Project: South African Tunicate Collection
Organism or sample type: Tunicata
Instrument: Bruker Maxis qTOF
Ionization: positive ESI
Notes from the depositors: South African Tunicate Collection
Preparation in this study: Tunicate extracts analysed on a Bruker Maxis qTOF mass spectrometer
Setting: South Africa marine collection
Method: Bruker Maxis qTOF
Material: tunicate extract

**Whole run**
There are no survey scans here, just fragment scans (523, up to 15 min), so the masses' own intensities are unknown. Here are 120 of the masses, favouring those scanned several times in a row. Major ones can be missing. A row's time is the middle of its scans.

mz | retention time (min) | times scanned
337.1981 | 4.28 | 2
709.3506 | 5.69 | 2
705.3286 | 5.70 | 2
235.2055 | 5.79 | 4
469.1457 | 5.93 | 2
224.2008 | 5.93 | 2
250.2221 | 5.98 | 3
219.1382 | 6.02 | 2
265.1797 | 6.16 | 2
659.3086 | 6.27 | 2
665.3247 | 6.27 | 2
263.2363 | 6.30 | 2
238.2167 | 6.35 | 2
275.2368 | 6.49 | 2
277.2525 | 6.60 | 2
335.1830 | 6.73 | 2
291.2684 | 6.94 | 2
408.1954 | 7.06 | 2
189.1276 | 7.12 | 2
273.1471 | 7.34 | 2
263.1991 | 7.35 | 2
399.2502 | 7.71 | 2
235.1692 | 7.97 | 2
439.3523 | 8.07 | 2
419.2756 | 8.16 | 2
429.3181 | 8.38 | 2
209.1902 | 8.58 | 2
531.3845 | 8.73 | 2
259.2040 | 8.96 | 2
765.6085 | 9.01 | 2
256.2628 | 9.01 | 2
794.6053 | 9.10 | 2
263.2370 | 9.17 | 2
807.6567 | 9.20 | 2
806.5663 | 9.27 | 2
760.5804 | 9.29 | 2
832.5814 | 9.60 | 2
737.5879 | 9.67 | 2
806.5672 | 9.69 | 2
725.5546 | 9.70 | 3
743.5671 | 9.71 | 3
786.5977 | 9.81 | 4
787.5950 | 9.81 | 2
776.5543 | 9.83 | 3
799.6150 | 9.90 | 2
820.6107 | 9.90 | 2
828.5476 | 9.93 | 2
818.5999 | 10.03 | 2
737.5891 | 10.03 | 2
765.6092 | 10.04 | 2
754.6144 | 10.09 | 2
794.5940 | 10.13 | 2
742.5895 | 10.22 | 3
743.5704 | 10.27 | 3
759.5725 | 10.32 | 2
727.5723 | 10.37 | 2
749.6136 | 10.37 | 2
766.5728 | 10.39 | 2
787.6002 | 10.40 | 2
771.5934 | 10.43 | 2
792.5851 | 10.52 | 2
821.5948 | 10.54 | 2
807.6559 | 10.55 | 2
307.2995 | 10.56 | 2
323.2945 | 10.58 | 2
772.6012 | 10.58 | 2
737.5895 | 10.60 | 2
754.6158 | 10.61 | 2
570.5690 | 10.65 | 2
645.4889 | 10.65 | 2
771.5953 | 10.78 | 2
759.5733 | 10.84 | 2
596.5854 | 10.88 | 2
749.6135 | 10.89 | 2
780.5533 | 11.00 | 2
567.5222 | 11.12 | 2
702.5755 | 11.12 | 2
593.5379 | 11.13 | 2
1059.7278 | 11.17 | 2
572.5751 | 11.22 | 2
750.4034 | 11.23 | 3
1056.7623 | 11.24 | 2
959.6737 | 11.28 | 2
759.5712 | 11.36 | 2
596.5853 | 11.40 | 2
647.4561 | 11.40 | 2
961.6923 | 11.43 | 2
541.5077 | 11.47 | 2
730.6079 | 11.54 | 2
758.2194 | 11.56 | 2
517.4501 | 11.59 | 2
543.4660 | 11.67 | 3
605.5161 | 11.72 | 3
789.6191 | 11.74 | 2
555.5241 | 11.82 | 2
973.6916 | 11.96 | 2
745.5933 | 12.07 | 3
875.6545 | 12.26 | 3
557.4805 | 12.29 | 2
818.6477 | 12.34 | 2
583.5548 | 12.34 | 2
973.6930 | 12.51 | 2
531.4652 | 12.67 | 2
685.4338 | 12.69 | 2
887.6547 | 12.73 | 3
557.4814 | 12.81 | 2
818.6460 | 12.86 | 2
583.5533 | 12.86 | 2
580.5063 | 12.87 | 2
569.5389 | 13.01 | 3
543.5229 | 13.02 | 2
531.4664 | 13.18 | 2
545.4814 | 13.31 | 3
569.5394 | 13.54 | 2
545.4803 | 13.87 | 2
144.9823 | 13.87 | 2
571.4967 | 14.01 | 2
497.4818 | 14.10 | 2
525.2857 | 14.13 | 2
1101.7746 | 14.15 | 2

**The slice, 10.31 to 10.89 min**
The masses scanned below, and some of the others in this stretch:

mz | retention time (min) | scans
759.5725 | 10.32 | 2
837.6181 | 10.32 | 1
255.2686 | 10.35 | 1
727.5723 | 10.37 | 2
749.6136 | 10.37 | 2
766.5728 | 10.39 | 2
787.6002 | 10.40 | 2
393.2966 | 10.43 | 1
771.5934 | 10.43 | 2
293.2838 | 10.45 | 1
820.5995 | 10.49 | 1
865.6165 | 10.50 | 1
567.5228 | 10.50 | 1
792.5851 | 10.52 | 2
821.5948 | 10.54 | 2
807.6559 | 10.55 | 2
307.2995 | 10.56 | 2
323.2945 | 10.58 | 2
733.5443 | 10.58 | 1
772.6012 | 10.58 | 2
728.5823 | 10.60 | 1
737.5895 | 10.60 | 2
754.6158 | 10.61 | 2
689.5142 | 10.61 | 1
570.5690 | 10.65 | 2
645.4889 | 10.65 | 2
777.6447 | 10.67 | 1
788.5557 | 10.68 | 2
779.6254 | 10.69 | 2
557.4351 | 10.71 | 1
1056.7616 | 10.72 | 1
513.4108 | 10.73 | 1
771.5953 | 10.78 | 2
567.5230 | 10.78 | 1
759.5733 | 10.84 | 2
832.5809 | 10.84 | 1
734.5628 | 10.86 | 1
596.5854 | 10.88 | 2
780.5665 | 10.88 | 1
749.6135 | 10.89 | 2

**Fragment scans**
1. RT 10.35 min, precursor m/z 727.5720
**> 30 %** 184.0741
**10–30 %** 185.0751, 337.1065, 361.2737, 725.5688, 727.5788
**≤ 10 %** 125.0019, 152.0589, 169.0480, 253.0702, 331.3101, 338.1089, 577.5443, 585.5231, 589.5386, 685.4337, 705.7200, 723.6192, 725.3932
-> Level 3: SM 36:3;O2 | C41H79N2O6P | [M+H]+. Only the total of carbons and double bonds is known.
Peak formulas, by exact mass: 184.0741 = C5H15NO4P+; 331.3101 = C22H39N2+; 361.2737 = C23H37O3+; 727.5788 = C41H80N2O6P+ precursor

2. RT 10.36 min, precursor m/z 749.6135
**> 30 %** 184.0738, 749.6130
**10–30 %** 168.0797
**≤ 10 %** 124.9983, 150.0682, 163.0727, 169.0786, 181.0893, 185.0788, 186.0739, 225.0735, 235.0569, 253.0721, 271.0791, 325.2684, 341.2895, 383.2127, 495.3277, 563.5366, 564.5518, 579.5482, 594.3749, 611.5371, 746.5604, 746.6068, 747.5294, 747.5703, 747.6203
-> Tentatively the lipid PC O-33:1 (C41H82NO7P, [M+NH4]+). This scan alone may not settle the call. Estimated probability 0.64.
Peak formulas, by exact mass: 124.9983 = C4HN2O3+; 168.0797 = C5H15NO3P+; 184.0738 = C5H15NO4P+; 563.5366 = C37H71O3+; 564.5518 = C40H70N+; 749.6130 = C41H86N2O7P+ precursor

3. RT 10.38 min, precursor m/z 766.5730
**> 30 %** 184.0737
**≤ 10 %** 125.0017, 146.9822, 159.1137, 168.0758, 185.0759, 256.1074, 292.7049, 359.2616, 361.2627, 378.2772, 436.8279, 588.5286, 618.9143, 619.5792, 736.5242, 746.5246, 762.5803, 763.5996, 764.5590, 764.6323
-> Composition C44H81NO7P+; not identified further. Estimated probability 0.98. Likely class: Glycerophospholipids.
Peak formulas, by exact mass: 184.0737 = C5H15NO4P+

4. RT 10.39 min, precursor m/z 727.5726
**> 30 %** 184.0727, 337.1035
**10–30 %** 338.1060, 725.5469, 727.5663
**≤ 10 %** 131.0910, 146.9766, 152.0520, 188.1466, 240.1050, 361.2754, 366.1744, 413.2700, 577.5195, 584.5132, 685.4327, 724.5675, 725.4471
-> SM 36:3;O2, C41H79N2O6P, [M+H]+; sphingomyelin by its class-specific fragments.
Peak formulas, by exact mass: 184.0727 = C5H15NO4P+

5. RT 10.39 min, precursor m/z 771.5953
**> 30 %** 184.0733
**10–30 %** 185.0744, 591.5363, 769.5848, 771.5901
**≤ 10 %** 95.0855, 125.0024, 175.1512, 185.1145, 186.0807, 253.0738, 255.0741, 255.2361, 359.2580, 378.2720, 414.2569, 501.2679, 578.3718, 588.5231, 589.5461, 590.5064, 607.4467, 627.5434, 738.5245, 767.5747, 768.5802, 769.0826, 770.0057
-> Ion formula probably C41H85N2NaO7P+. This ion alone may not settle the call. Estimated probability 0.59.
Peak formulas, by exact mass: 95.0855 = C7H11+; 185.1145 = C8H18NaO3+

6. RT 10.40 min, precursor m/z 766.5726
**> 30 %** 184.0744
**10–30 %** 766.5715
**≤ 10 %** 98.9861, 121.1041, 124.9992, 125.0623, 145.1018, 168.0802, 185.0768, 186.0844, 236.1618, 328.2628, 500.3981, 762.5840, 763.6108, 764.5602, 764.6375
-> [M+H]+ of PC O-36:5, C44H80NO7P (rule-based lipid annotation).
Peak formulas, by exact mass: 168.0802 = C12H10N+; 184.0744 = C5H15NO4P+; 766.5715 = C44H81NO7P+ precursor

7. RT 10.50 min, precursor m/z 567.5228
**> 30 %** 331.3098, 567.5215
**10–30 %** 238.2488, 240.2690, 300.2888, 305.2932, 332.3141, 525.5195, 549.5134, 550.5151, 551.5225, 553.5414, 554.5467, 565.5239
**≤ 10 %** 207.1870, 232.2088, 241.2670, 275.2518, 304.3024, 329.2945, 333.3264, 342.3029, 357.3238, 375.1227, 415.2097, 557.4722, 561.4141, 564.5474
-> Mass differences fit H2O to 549.5134. Tentative formulas, best first: C38H67N2O+ 0.64. The first would be C38H66N2O as [M+H]+. If C38H67N2O+: assigned ions: 549.5134 C38H65N2+, 525.5195 C36H65N2+, 333.3264 C22H41N2+, 331.3098 C22H39N2+, 329.2945 C22H37N2+, 305.2932 C20H37N2+, 304.3024 C21H38N+, 240.2690 C16H34N+, 207.1870 C13H23N2+.

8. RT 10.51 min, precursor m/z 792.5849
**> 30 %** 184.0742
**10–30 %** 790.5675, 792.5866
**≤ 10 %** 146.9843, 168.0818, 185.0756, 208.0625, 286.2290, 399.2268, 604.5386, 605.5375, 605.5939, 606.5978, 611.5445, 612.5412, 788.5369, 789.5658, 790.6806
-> Ion formula probably C46H83NO7P+. Estimated probability 0.67.
Peak formulas, by exact mass: 184.0742 = C5H15NO4P+; 606.5978 = C43H76N+; 792.5866 = C46H83NO7P+ precursor

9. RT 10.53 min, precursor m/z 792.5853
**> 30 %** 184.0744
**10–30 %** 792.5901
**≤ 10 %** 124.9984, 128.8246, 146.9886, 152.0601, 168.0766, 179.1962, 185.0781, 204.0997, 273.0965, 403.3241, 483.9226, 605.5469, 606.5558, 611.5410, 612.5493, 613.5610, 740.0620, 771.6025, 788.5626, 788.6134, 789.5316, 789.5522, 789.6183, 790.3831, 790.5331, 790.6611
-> Lipid: PC O-38:6 (C46H82NO7P, [M+H]+).
Peak formulas, by exact mass: 184.0744 = C5H15NO4P+; 606.5558 = C35H77NO4P+; 611.5410 = C41H71O3+; 792.5901 = C46H83NO7P+ precursor

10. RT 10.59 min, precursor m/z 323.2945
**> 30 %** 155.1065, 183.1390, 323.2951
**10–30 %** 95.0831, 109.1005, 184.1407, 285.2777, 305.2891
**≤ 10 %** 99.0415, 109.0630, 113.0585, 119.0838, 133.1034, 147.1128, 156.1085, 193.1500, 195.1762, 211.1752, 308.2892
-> Ion C21H39O2+, likely [M+H]+ of C21H38O2; structure open. This scan alone may not settle the call. Estimated probability 0.72.
Peak formulas, by exact mass: 109.1005 = C8H13+; 155.1065 = C9H15O2+; 183.1390 = C11H19O2+; 195.1762 = C13H23O+; 285.2777 = C18H37O2+ (C3H2 lost); 323.2951 = C21H39O2+ precursor
Structure candidates for C21H38O2 [M+H]+, most likely first: 16% decyl undec-10-ynoate, C#CCCCCCCCCC(=O)OCCCCCCCCCC; 5% 3-Hexadecyl-5-methylfuran-2(5H)-one, CCCCCCCCCCCCCCCCC1=CC(C)OC1=O; 79% other

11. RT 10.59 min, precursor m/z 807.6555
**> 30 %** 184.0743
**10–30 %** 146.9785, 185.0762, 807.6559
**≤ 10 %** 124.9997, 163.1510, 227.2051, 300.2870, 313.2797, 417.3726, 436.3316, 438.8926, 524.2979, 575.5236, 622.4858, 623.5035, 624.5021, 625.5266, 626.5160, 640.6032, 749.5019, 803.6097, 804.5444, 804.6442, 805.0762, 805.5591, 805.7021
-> Ion formula probably C44H92N2O8P+. Estimated probability 0.85.
Peak formulas, by exact mass: 184.0743 = C5H15NO4P+; 807.6559 = C44H92N2O8P+ precursor

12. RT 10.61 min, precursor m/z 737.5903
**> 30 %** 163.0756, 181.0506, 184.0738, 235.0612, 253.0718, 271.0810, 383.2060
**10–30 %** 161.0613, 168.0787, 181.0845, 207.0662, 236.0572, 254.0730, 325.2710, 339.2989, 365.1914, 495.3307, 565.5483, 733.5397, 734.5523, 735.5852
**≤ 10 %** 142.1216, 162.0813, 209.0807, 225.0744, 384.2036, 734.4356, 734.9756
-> Not annotated.

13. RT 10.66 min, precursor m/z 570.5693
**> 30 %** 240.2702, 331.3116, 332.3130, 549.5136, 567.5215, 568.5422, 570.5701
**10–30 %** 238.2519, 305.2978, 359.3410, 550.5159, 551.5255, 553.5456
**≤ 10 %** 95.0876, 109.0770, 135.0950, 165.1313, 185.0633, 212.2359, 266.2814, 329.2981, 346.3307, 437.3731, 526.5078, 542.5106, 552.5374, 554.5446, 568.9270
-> Mass differences fit NH3 to 553.5456. By mass alone: 109.0770 C6H9N2+.

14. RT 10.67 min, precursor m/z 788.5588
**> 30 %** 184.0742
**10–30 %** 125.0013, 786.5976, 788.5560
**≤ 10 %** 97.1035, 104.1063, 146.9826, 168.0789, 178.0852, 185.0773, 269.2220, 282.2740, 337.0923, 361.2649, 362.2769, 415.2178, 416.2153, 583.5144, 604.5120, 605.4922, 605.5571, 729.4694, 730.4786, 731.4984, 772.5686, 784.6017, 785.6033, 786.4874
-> Ion formula probably C46H79NO7P+. Estimated probability 0.84.
Peak formulas, by exact mass: 104.1063 = C5H14NO+; 125.0013 = C2H6O4P+; 168.0789 = C5H15NO3P+; 184.0742 = C5H15NO4P+; 730.4786 = C42H69NO7P+ (C4H10 lost); 731.4984 = C43H72O7P+ (C3H7N lost); 788.5560 = C46H79NO7P+ precursor

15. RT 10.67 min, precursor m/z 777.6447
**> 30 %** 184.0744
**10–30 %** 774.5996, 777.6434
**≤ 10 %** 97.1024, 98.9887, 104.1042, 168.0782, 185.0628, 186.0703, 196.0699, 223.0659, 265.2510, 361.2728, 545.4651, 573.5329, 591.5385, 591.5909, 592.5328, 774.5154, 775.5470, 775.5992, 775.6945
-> Tentatively the lipid SM 38:0;O3 (C43H89N2O7P, [M+H]+). Estimated probability 0.60.
Peak formulas, by exact mass: 168.0782 = C5H15NO3P+; 184.0744 = C5H15NO4P+; 777.6434 = C43H90N2O7P+ precursor

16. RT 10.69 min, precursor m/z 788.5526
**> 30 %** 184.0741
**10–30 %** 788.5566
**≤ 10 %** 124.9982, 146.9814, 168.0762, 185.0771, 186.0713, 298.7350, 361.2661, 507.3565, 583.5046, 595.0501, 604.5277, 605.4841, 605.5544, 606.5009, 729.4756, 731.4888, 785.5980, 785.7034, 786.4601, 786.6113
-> Ion formula probably C46H79NO7P+. This scan alone may not settle the call. Estimated probability 0.80.
Peak formulas, by exact mass: 184.0741 = C5H15NO4P+; 788.5566 = C46H79NO7P+ precursor

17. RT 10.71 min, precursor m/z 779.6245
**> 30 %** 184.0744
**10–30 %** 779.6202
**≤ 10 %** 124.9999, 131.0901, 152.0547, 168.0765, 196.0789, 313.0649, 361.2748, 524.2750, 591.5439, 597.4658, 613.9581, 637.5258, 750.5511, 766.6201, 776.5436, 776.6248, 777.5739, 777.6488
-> Ion formula probably C42H88N2O8P+. Estimated probability 0.79.
Peak formulas, by exact mass: 124.9999 = C2H6O4P+; 184.0744 = C5H15NO4P+; 779.6202 = C42H88N2O8P+ precursor

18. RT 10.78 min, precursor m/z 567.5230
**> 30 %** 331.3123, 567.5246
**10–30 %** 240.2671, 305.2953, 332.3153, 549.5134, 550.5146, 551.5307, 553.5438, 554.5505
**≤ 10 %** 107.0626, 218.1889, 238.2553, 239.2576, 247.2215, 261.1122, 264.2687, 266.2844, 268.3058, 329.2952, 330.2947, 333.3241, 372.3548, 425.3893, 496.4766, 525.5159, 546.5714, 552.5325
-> Mass differences fit H2O to 549.5134. Tentative formulas, best first: C38H67N2O+ 0.87. The first would be C38H66N2O as [M+H]+. If C38H67N2O+: assigned ions: 549.5134 C38H65N2+, 331.3123 C22H39N2+, 329.2952 C22H37N2+, 305.2953 C20H37N2+, 264.2687 C18H34N+, 240.2671 C16H34N+, 218.1889 C15H24N+.

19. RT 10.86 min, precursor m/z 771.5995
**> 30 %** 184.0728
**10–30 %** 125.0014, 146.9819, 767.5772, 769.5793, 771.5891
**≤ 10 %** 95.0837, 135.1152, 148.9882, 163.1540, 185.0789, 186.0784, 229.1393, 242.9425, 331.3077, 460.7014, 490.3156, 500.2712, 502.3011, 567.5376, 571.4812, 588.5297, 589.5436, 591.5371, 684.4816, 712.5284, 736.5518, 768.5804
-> Tentatively the lipid SM 38:3;O3 (C43H83N2O7P, [M+H]+). Estimated probability 0.57.
Peak formulas, by exact mass: 125.0014 = C2H6O4P+; 184.0728 = C5H15NO4P+; 712.5284 = C40H75NO7P+ (C3H9N lost)

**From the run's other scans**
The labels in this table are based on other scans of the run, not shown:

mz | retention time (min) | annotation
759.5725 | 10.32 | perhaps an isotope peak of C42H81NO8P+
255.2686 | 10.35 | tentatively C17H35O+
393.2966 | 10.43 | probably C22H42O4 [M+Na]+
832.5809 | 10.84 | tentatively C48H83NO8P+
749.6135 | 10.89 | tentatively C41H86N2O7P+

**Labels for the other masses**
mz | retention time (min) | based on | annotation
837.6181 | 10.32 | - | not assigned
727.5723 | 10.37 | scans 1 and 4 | SM 36:3;O2, C41H79N2O6P [M+H]+
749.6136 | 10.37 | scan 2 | tentatively PC O-33:1, C41H82NO7P [M+NH4]+
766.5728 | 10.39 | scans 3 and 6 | PC O-36:5, C44H80NO7P [M+H]+
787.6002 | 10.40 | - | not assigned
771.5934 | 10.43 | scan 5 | tentatively C41H85N2NaO7P+
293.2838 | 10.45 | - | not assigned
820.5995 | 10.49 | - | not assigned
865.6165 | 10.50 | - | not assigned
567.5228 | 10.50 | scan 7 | not assigned
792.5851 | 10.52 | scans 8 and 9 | PC O-38:6, C46H82NO7P [M+H]+
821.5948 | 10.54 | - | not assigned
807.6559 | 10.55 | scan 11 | tentatively C44H92N2O8P+
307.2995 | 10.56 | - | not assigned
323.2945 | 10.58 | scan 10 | probably C21H38O2 [M+H]+
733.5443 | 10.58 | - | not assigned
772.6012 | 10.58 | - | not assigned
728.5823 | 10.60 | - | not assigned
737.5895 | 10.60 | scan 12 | not assigned
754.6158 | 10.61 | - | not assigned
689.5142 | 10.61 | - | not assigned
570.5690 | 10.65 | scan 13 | not assigned
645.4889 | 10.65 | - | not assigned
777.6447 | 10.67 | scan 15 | tentatively SM 38:0;O3, C43H89N2O7P [M+H]+
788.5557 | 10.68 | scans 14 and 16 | tentatively C46H79NO7P+
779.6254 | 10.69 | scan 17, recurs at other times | tentatively C42H88N2O8P+ (perhaps background, or a peak's tail)
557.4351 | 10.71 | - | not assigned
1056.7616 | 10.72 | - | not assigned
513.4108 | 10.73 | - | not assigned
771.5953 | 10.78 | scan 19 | tentatively SM 38:3;O3, C43H83N2O7P [M+H]+
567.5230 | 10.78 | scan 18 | not assigned
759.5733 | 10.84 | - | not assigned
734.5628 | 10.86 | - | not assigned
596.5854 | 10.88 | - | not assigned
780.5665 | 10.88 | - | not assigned